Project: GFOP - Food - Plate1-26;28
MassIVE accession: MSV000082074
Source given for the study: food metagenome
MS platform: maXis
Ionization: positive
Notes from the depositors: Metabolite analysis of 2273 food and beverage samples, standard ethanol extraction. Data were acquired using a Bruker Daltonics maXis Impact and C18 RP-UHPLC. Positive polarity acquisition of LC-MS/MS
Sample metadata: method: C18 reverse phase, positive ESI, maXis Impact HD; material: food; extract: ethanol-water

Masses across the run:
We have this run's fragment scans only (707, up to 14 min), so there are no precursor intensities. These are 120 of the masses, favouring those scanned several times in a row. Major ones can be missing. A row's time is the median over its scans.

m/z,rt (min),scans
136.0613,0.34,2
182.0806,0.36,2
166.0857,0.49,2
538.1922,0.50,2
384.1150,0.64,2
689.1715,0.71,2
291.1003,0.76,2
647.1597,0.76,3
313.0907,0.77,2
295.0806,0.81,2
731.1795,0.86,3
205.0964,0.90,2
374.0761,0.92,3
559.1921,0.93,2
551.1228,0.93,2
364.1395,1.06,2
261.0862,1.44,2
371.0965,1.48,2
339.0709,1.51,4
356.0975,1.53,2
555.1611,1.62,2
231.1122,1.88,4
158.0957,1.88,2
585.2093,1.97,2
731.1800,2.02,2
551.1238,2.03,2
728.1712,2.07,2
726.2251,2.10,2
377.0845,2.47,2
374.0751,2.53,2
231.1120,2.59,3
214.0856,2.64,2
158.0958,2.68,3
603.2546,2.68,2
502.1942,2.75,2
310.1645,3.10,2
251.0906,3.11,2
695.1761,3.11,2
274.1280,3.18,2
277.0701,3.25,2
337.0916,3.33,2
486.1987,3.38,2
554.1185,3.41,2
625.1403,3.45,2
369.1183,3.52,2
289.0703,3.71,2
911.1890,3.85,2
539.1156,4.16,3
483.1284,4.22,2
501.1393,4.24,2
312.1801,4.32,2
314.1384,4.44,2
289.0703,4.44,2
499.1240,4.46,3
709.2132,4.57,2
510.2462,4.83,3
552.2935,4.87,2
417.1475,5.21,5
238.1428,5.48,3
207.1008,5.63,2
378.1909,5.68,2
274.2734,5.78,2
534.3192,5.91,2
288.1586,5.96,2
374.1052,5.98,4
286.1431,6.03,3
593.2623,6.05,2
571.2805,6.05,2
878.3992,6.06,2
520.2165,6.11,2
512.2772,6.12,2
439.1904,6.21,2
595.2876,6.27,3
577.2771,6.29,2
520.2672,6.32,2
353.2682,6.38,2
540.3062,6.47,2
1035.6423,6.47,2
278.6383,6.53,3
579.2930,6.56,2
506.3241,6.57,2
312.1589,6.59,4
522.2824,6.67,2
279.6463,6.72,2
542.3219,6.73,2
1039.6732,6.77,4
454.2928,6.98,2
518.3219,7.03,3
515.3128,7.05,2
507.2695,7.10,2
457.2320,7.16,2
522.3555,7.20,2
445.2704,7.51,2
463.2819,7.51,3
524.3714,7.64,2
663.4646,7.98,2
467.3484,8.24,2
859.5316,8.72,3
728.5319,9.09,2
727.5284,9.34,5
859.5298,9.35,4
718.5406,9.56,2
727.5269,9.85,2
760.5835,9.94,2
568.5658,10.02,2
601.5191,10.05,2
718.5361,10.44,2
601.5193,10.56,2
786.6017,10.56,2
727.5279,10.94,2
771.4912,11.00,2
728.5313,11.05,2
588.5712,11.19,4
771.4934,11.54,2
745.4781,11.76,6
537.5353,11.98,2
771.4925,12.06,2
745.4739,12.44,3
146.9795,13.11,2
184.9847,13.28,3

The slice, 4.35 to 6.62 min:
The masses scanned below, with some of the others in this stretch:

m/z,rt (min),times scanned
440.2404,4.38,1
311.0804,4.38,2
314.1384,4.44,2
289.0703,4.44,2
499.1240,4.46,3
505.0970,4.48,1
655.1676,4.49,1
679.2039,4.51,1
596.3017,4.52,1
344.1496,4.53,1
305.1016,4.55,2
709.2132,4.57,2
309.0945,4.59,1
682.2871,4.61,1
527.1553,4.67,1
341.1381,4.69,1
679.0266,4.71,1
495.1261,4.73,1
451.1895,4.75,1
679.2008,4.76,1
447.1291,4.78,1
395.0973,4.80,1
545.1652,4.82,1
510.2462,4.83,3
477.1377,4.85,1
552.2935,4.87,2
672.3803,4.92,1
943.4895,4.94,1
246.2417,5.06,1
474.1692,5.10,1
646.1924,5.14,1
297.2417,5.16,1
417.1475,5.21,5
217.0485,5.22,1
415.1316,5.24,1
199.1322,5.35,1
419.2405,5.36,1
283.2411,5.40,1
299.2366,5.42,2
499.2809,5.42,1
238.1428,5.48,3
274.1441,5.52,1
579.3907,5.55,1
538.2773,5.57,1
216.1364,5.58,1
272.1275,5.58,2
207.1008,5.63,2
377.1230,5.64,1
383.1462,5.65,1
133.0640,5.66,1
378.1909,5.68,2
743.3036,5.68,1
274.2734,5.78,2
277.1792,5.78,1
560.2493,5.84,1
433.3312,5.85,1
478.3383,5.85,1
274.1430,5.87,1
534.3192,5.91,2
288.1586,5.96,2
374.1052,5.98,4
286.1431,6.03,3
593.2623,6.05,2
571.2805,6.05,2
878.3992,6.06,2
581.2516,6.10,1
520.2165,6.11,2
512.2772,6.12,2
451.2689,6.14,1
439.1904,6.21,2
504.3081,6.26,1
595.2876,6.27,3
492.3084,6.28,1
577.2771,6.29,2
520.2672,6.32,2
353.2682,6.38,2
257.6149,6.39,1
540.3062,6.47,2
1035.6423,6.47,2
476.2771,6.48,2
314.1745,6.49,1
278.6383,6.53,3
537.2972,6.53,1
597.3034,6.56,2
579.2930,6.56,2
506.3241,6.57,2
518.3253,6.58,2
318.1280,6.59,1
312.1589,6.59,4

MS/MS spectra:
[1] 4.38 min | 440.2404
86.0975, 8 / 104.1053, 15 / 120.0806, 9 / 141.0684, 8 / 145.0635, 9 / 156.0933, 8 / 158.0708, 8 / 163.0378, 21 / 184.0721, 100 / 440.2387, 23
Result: Tentatively the lipid PC 11:0 (C19H38NO8P, [M+H]+). Estimated probability 0.73.
Fragment ions:
- m/z 120.0806 C8H10N+
- m/z 141.0684 C11H9+
- m/z 145.0635 C10H9O+
- m/z 163.0378 C9H7O3+
- m/z 184.0721 C5H15NO4P+
- m/z 440.2387 precursor

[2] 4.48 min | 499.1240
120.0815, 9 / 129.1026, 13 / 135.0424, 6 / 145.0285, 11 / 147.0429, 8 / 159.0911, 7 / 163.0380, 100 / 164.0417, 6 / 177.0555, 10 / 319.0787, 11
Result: Small ions: 159.0911 C10H11N2+, 129.1026 C6H13N2O+. Formula: undetermined. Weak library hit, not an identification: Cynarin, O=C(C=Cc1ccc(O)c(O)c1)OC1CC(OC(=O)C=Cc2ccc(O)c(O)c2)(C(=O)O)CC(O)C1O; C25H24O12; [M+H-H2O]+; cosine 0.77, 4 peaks.

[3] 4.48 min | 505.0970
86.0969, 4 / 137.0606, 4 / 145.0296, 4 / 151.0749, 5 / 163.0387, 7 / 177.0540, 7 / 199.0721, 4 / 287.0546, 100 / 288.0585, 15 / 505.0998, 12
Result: The ion is C23H21O13+. Estimated probability 0.92. Likely class: Flavonoids.
Ranked candidates:
- 0.15 O=C(O)CC(=O)OCC1OC(Oc2cc3c(O)cc(O)cc3[o+]c2-c2ccc(O)c(O)c2)C(O)C1O as [M]+
- 0.05 CC(=O)OC1C(C(=O)O)OC(Oc2cc(O)c3c(=O)cc(-c4ccc(O)c(O)c4)oc3c2)C(O)C1O as [M+H]+ (in silico)
- 0.04 CC(=O)OC1C(Oc2cc(-c3cc(=O)c4c(O)cc(O)cc4o3)ccc2O)OC(C(=O)O)C(O)C1O as [M+H]+
- 0.04 Luteolin 3'-(3''-acetylglucuronide), CC(=O)OC1C(O)C(Oc2cc(-c3cc(=O)c4c(O)cc(O)cc4o3)ccc2O)OC(C(=O)O)C1O as [M+H]+
- 0.72 not listed
Fragment ions:
- m/z 151.0749 C9H11O2+
- m/z 163.0387 C9H7O3+
- m/z 177.0540 C10H9O3+
- m/z 287.0546 C15H11O6+
- m/z 505.0998 precursor

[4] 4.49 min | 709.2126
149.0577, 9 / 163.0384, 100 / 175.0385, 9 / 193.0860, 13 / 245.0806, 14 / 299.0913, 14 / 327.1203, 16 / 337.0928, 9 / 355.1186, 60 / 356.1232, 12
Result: Formula: undetermined. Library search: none.

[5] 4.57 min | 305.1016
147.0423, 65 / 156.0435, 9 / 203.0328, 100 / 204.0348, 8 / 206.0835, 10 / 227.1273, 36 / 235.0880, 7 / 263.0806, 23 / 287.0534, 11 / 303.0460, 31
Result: Tentatively Oxypeucedanin, CC(C)(O)C(O)COc1c2ccoc2cc2oc(=O)ccc12 or a related isomer (C16H16O6, [M+H]+). Some main peaks are unassigned, so the spectrum may be mixed.

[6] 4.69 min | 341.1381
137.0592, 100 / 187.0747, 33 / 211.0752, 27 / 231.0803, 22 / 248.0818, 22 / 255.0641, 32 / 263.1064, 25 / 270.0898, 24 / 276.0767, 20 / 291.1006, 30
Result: [M+H-H2O]+ of C20H22O6; best candidate, uncertain: pinoresinol, COc1cc(C2OCC3C(c4ccc(O)c(OC)c4)OCC23)ccc1O. Estimated probability 0.57.
Ranked candidates for C20H22O6 [M+H-H2O]+:
- 0.57 pinoresinol, COc1cc(C2OCC3C(c4ccc(O)c(OC)c4)OCC23)ccc1O
- 0.07 COc1ccc(C2OCC3C(c4ccc(OC)c(O)c4)OCC23)cc1O
- 0.04 COc1cc(C2c3cc(O)c(OC)cc3CC3C(O)OCC23)ccc1O
- 0.32 not listed
Fragment ions:
- m/z 137.0592 C8H9O2+
- m/z 187.0747 C12H11O2+
- m/z 211.0752 C14H11O2+
- m/z 231.0803 C17H11O+
- m/z 248.0818 C17H12O2+•
- m/z 255.0641 C15H11O4+ (C5H10O lost)
- m/z 263.1064 C18H15O2+ (C2H6O3 lost)
- m/z 276.0767 C18H12O3+•
- m/z 291.1006 C19H15O3+

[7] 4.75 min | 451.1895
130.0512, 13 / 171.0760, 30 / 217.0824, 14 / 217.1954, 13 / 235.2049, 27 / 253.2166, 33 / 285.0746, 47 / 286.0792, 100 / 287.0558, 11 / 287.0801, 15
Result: Tentative formulas, best first: C22H31N2O6S+, score 0.15. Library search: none.

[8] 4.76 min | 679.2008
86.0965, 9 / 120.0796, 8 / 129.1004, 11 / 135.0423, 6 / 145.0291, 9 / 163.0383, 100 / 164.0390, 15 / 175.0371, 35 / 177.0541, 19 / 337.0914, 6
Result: Small ions: 120.0796 C8H10N+, 86.0965 C5H12N+. Formula: undetermined. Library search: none.

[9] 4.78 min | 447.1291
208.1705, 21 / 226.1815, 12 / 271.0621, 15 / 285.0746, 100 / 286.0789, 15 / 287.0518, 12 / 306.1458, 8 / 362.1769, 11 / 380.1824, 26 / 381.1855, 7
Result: Ion formula probably C22H23O10+. Estimated probability 0.76.
Fragment ions:
- m/z 285.0746 C16H13O5+
- m/z 287.0518 C15H11O6+

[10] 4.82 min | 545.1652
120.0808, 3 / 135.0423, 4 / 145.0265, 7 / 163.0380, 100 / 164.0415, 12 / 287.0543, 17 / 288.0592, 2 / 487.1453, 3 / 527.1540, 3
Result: C27H29O12+; most likely C27H28O12 as [M+H]+. No structure assigned. Estimated probability 0.97. Likely class: Organooxygen compounds.
Ranked candidates for C27H28O12 [M+H]+:
- 0.11 ethyl 3,4-dicaffeoylquinate, CCOC(=O)C1(O)CC(O)C(OC(=O)C=Cc2ccc(O)c(O)c2)C(OC(=O)C=Cc2ccc(O)c(O)c2)C1
- 0.89 not listed
Fragment ions:
- m/z 163.0380 C9H7O3+
- m/z 287.0543 C15H11O6+

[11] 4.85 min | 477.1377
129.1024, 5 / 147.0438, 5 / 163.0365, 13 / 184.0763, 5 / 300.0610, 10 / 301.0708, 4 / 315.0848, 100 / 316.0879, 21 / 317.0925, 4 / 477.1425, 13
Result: [M+H]+ of C23H24O11; probably cirsimarin, COc1cc2oc(-c3ccc(OC4OC(CO)C(O)C(O)C4O)cc3)cc(=O)c2c(O)c1OC or a near isomer. Estimated probability 0.77.
Fragment ions:
- m/z 147.0438 C9H7O2+
- m/z 300.0610 C16H12O6+•
- m/z 315.0848 C17H15O6+
- m/z 477.1425 precursor

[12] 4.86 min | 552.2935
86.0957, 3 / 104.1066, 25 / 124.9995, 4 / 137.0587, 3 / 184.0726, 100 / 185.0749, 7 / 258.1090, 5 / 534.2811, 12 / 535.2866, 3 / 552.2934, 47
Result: Neutral losses: H2O to 534.2811. Small ions: 104.1066 C5H14NO+. Formula: undetermined. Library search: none.

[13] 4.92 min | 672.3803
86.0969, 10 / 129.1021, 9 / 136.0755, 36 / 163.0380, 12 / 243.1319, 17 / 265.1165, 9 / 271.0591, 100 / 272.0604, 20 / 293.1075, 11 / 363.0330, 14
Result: Small ions: 136.0755 C8H10NO+, 129.1021 C6H13N2O+, 86.0969 C5H12N+. Formula: undetermined. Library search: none.

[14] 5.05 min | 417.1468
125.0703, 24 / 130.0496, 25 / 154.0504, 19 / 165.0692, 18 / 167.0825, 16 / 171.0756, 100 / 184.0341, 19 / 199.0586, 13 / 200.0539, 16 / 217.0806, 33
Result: Small ions: 130.0496 C5H8NO3+. Formula: undetermined. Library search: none.

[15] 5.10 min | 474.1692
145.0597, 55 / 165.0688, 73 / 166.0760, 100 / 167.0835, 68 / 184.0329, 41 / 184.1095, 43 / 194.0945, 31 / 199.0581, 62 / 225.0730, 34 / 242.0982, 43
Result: Small ions: 145.0597 C5H9N2O3+. Formula: undetermined. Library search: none.

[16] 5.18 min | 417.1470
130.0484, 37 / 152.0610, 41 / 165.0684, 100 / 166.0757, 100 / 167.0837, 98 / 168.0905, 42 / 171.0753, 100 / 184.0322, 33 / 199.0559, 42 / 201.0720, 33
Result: Small ions: 171.0753 C7H11N2O3+. Tentative formulas, best first: C15H26N2NaO10+, score 0.12. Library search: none.

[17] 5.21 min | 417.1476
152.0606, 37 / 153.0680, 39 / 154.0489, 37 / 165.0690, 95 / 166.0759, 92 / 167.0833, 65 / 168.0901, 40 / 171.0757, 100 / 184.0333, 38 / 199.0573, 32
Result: Tentative formulas, best first: C15H26N2NaO10+, score 0.14. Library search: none.

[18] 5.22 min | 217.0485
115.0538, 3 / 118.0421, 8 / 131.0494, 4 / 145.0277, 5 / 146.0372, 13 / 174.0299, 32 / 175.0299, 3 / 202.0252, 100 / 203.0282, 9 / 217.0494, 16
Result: Putatively Bergapten (C12H8O4, [M+H]+): COc1c2ccoc2cc2oc(=O)ccc12. Class: Phenylpropanoids and polyketides / Coumarins and derivatives.
Fragment ions:
- m/z 115.0538 C9H7+
- m/z 131.0494 C9H7O+ (C3H2O3 lost)
- m/z 145.0277 C9H5O2+ (C3H4O2 lost)
- m/z 174.0299 C10H6O3+•
- m/z 202.0252 C11H6O4+•
- m/z 217.0494 precursor

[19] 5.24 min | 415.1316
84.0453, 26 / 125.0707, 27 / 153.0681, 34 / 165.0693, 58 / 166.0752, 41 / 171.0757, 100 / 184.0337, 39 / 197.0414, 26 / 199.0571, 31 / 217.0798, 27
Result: Small ions: 125.0707 C6H9N2O+. Formula: undetermined. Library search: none.

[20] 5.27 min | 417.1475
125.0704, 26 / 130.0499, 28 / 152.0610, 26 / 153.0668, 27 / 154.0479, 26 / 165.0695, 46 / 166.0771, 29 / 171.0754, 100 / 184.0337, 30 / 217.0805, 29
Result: Small ions: 171.0754 C7H11N2O3+, 130.0499 C5H8NO3+. Tentative formulas, best first: C15H26N2NaO10+, score 0.13. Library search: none.

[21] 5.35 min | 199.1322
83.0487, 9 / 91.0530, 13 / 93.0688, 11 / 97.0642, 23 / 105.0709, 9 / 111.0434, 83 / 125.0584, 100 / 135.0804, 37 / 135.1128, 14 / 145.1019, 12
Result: C11H19O3+; most likely C11H18O3 as [M+H]+. No structure assigned. Estimated probability 0.96.
Fragment ions:
- m/z 83.0487 C5H7O+
- m/z 91.0530 C7H7+
- m/z 93.0688 C7H9+
- m/z 97.0642 C6H9O+
- m/z 111.0434 C6H7O2+ (C5H12O lost)
- m/z 125.0584 C7H9O2+ (C4H10O lost)
- m/z 135.0804 C9H11O+

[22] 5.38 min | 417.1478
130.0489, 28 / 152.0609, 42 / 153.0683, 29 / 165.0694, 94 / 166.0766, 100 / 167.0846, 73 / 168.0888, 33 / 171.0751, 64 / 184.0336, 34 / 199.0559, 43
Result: Small ions: 171.0751 C7H11N2O3+, 130.0489 C5H8NO3+. Tentative formulas, best first: C21H25N2O5S+, score 0.38. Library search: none.

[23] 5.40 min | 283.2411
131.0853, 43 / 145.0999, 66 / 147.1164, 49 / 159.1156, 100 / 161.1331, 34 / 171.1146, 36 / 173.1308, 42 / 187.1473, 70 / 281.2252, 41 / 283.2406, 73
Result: Ion formula probably C21H31+. Estimated probability 0.54.
Fragment ions:
- m/z 131.0853 C10H11+
- m/z 145.0999 C11H13+
- m/z 147.1164 C11H15+
- m/z 159.1156 C12H15+
- m/z 173.1308 C13H17+
- m/z 187.1473 C14H19+ (C7H12 lost)
- m/z 283.2406 precursor

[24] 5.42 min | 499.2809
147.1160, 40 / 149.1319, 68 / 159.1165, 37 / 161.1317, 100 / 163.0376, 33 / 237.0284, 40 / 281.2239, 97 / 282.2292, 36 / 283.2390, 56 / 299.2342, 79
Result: Small ions: 161.1317 C12H17+, 159.1165 C12H15+, 149.1319 C11H17+, 147.1160 C11H15+. Tentative formulas, best first: C25H43N2O6S+, score 0.10. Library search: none.

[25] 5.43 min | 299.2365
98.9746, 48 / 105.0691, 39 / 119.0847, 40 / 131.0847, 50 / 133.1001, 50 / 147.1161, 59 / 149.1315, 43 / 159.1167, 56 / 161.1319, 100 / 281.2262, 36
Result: The ion is C21H31O+. Estimated probability 1.00. Likely class: Steroids and steroid derivatives.
Fragment ions:
- m/z 105.0691 C8H9+
- m/z 119.0847 C9H11+
- m/z 131.0847 C10H11+
- m/z 133.1001 C10H13+
- m/z 147.1161 C11H15+
- m/z 149.1315 C11H17+
- m/z 159.1167 C12H15+
- m/z 161.1319 C12H17+
- m/z 281.2262 C21H29+ (H2O lost)

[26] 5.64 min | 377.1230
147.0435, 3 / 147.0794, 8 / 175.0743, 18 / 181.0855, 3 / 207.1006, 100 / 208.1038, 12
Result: Ion formula probably C19H21O8+. Estimated probability 0.71.
Fragment ions:
- m/z 147.0794 C10H11O+
- m/z 175.0743 C11H11O2+
- m/z 207.1006 C12H15O3+

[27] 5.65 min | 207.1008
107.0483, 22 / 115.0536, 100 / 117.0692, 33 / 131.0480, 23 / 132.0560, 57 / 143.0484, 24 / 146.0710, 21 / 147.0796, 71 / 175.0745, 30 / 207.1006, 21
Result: The ion is C12H15O3+. Estimated probability 1.00.
Fragment ions:
- m/z 107.0483 C7H7O+
- m/z 115.0536 C9H7+ (C3H8O3 lost)
- m/z 117.0692 C9H9+ (C3H6O3 lost)
- m/z 131.0480 C9H7O+ (C3H8O2 lost)
- m/z 132.0560 C9H8O+•
- m/z 143.0484 C10H7O+
- m/z 146.0710 C10H10O+•
- m/z 147.0796 C10H11O+ (C2H4O2 lost)
- m/z 175.0745 C11H11O2+ (CH4O lost)
- m/z 207.1006 precursor

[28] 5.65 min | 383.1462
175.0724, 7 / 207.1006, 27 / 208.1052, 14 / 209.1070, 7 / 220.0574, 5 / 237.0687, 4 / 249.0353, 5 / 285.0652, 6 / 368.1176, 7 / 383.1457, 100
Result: C20H24NaO6+; most likely C20H24O6 as [M+Na]+. No structure assigned. Another ion of the same compound would help confirm this. Estimated probability 0.90.
Fragment ions:
- m/z 175.0724 C9H12NaO2+
- m/z 207.1006 C12H15O3+
- m/z 249.0353 C10H10NaO6+
- m/z 383.1457 precursor

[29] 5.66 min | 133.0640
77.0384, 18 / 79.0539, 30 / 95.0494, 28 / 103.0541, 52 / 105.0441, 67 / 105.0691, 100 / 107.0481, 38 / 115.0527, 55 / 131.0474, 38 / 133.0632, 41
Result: The ion is C9H9O+. Estimated probability 0.99.
Ranked candidates for C9H8O [M+H]+:
- 0.17 2H-1-Benzopyran, C1=Cc2ccccc2OC1
- 0.08 4-prop-2-ynylphenol, C#CCc1ccc(O)cc1
- 0.75 not listed
Fragment ions:
- m/z 77.0384 C6H5+ (C3H4O lost)
- m/z 79.0539 C6H7+ (C3H2O lost)
- m/z 95.0494 C6H7O+ (C3H2 lost)
- m/z 103.0541 C8H7+ (CH2O lost)
- m/z 105.0691 C8H9+ (CO lost)
- m/z 107.0481 C7H7O+ (C2H2 lost)
- m/z 115.0527 C9H7+ (H2O lost)
- m/z 133.0632 precursor

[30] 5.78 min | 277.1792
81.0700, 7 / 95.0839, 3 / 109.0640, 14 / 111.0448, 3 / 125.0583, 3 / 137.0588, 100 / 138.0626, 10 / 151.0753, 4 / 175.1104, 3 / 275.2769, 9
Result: The ion is C17H25O3+. Estimated probability 1.00.
Fragment ions:
- m/z 81.0700 C6H9+
- m/z 109.0640 C7H9O+
- m/z 137.0588 C8H9O2+
- m/z 151.0753 C9H11O2+

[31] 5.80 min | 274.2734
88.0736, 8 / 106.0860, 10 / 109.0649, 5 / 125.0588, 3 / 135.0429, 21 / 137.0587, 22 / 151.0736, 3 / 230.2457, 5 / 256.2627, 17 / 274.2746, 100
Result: The ion is C16H36NO2+.

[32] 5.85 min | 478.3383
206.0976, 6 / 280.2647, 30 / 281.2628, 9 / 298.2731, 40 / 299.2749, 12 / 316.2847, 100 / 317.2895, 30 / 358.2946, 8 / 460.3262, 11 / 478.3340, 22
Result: C24H48NO8+; most likely C24H47NO8 as [M+H]+. No structure assigned. Estimated probability 0.97.
Fragment ions:
- m/z 298.2731 C18H36NO2+
- m/z 316.2847 C18H38NO3+
- m/z 358.2946 C20H40NO4+
- m/z 460.3262 C24H46NO7+ (H2O lost)
- m/z 478.3340 precursor

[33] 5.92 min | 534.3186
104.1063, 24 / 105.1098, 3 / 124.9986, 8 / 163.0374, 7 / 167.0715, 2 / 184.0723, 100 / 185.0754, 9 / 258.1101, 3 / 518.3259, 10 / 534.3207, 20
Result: Likely the lipid PC 18:2 (C26H48NO8P, [M+H]+). Estimated probability 0.84.
Fragment ions:
- m/z 104.1063 C5H14NO+
- m/z 124.9986 C2H6O4P+
- m/z 163.0374 C9H7O3+
- m/z 184.0723 C5H15NO4P+
- m/z 534.3207 precursor

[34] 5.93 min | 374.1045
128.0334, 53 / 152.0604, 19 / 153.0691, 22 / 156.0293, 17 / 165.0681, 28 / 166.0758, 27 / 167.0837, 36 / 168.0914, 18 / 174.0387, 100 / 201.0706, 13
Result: Small ions: 156.0293 C6H6NO4+, 128.0334 C5H6NO3+. Formula: undetermined. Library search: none.

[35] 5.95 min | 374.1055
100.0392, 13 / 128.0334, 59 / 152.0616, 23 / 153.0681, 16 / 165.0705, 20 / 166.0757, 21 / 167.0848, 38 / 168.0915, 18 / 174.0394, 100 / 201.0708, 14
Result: Small ions: 128.0334 C5H6NO3+, 100.0392 C4H6NO2+. Formula: undetermined. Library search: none.

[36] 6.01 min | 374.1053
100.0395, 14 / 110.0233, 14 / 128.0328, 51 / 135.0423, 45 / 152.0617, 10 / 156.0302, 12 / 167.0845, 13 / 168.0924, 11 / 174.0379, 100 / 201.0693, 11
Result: Small ions: 110.0233 C5H4NO2+, 100.0395 C4H6NO2+. Formula: undetermined. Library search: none.

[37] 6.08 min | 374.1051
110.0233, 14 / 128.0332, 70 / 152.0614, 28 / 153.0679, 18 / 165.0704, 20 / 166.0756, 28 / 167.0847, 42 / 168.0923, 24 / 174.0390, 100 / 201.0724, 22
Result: Small ions: 128.0332 C5H6NO3+, 110.0233 C5H4NO2+. Formula: undetermined. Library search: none.

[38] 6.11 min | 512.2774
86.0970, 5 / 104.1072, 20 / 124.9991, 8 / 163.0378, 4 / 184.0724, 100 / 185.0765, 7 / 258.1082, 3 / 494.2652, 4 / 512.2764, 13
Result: Small ions: 104.1072 C5H14NO+. Tentative formulas, best first: C31H39NNaO4+, score 0.08. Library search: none. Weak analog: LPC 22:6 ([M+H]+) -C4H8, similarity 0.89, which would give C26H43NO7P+.

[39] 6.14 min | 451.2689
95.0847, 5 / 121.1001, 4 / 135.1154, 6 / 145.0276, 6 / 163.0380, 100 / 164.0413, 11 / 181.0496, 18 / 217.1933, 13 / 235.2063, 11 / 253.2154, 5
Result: C25H39O7+; most likely C25H38O7 as [M+H]+. No structure assigned. Estimated probability 0.97.
Ranked candidates for C25H38O7 [M+H]+:
- 0.11 O=C(O)CCCCCCCCC(CCCCCCO)OC(=O)C=Cc1ccc(O)c(O)c1 (in silico)
- 0.89 not listed
Fragment ions:
- m/z 95.0847 C7H11+
- m/z 121.1001 C9H13+
- m/z 135.1154 C10H15+
- m/z 145.0276 C9H5O2+
- m/z 163.0380 C9H7O3+
- m/z 181.0496 C9H9O4+
- m/z 217.1933 C16H25+
- m/z 253.2154 C16H29O2+

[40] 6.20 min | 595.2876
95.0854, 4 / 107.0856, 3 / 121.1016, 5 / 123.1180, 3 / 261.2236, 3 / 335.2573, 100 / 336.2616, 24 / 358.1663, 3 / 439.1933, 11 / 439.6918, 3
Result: Likely the lipid LPI 18:3 (C27H47O12P, [M+H]+). Estimated probability 0.75.
Fragment ions:
- m/z 121.1016 C9H13+
- m/z 335.2573 C21H35O3+
- m/z 439.1933 C15H36O12P+

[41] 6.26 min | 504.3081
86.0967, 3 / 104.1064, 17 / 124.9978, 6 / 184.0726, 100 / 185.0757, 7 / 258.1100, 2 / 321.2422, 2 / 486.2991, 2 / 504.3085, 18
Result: lysophosphatidylcholine; LPC 17:3; C25H46NO7P; [M+H]+.
Fragment ions:
- m/z 104.1064 C5H14NO+
- m/z 184.0726 C5H15NO4P+
- m/z 504.3085 precursor

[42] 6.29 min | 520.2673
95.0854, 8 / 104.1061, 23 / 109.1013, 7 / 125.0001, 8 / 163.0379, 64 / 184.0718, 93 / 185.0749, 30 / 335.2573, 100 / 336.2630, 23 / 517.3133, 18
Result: Likely the lipid LPS 18:3 (C24H42NO9P, [M+H]+). Estimated probability 0.76.
Fragment ions:
- m/z 95.0854 C7H11+
- m/z 104.1061 C5H14NO+
- m/z 109.1013 C8H13+
- m/z 125.0001 C2H6O4P+
- m/z 163.0379 C9H7O3+
- m/z 184.0718 C5H15NO4P+
- m/z 335.2573 C21H35O3+

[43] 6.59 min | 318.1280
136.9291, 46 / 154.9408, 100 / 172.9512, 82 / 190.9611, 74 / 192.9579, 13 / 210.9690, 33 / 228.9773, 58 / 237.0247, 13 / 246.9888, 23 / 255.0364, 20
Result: Formula: undetermined. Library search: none.

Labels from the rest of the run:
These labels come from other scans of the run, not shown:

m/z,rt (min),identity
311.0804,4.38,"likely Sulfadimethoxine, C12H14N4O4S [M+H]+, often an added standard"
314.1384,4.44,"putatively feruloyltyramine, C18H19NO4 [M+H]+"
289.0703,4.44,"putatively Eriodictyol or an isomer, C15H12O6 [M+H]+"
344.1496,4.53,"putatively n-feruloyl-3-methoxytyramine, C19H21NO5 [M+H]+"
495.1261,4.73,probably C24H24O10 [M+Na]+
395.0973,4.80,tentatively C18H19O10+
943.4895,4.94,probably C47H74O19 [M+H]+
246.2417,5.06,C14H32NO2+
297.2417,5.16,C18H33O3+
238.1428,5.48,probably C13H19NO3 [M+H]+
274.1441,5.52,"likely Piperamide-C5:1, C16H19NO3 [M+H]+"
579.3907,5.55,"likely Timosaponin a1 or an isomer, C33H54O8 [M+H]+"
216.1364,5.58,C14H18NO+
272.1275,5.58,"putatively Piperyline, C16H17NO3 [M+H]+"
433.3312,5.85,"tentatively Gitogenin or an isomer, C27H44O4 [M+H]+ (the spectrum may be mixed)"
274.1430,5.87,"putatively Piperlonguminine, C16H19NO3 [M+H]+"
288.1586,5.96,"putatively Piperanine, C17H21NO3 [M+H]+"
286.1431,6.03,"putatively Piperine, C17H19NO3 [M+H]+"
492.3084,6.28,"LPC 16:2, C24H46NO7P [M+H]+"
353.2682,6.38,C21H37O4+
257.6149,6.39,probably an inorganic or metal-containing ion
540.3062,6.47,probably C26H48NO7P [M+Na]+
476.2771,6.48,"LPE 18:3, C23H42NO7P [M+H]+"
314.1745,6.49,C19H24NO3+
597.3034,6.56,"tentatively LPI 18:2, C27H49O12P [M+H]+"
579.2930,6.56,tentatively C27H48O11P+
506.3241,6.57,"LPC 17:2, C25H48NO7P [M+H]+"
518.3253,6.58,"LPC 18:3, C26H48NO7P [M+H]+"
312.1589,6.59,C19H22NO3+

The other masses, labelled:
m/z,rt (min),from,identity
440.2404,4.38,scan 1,"tentatively PC 11:0, C19H38NO8P [M+H]+"
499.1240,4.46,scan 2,no label
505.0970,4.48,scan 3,C23H21O13+
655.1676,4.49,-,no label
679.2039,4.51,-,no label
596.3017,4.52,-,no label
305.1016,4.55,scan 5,"tentatively Oxypeucedanin or an isomer, C16H16O6 [M+H]+ (the spectrum may be mixed)"
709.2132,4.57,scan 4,no label
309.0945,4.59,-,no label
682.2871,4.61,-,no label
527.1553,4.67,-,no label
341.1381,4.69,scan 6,"tentatively pinoresinol, C20H22O6 [M+H-H2O]+"
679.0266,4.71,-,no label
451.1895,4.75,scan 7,no label
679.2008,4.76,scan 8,no label
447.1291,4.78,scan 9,tentatively C22H23O10+
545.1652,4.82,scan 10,probably C27H28O12 [M+H]+
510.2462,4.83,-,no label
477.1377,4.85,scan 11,"likely cirsimarin or an isomer, C23H24O11 [M+H]+"
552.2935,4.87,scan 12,no label
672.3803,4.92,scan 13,no label
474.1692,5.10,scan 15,no label
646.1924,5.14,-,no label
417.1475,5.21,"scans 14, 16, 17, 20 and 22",no label
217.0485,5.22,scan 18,"putatively Bergapten, C12H8O4 [M+H]+"
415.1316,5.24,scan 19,no label
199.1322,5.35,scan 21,probably C11H18O3 [M+H]+
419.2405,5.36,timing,probably [2M+Na]+ of the molecule that gives 199.1322 (C11H18O3)
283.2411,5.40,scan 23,tentatively C21H31+
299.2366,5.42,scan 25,C21H31O+
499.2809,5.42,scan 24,no label
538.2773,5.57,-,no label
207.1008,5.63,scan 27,C12H15O3+
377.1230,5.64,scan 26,tentatively C19H21O8+
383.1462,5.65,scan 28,probably C20H24O6 [M+Na]+
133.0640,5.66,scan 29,C9H9O+
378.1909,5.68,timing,probably [M+NH4]+ of the molecule that gives 383.1462 (C20H24O6)
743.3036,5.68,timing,probably [2M+Na]+ of the molecule that gives 383.1462 (C20H24O6)
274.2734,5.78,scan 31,probably C16H36NO2+
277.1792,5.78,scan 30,C17H25O3+
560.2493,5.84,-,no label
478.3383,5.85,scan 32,probably C24H47NO8 [M+H]+
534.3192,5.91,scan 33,"likely PC 18:2, C26H48NO8P [M+H]+"
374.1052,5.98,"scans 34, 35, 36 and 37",no label
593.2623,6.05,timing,probably [2M+Na]+ of the molecule that gives 286.1431 (putatively Piperine)
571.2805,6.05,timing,probably [2M+H]+ of the molecule that gives 286.1431 (putatively Piperine)
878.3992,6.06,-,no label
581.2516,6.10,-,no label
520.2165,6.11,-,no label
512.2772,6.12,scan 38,no label
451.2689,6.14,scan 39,probably C25H38O7 [M+H]+
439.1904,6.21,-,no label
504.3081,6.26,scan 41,"LPC 17:3, C25H46NO7P [M+H]+"
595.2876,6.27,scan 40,"likely LPI 18:3, C27H47O12P [M+H]+"
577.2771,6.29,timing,probably [M+H-H2O]+ of the molecule that gives 595.2876 (likely LPI 18:3)
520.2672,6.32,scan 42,"likely LPS 18:3, C24H42NO9P [M+H]+"
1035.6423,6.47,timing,probably [2M+H]+ of the molecule that gives 540.3062 (C26H48NO7P)
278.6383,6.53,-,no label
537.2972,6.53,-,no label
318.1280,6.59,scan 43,no label

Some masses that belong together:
- At 5.35 min, 2 masses probably come from one molecule, C11H18O3: 199.1322 [M+H]+ and 419.2405 [2M+Na]+.
- At 5.65 min, 3 masses probably come from one molecule, C20H24O6: 383.1462 [M+Na]+, 378.1909 [M+NH4]+ and 743.3036 [2M+Na]+.
- At 6.03 min, 3 masses probably come from one molecule, putatively Piperine (C17H19NO3): 286.1431 [M+H]+, 571.2805 [2M+H]+ and 593.2623 [2M+Na]+.
- At 6.27 min, 2 masses probably come from one molecule, likely LPI 18:3 (C27H47O12P): 595.2876 [M+H]+ and 577.2771 [M+H-H2O]+.
- At 6.47 min, 2 masses probably come from one molecule, C26H48NO7P: 540.3062 [M+Na]+ and 1035.6423 [2M+H]+.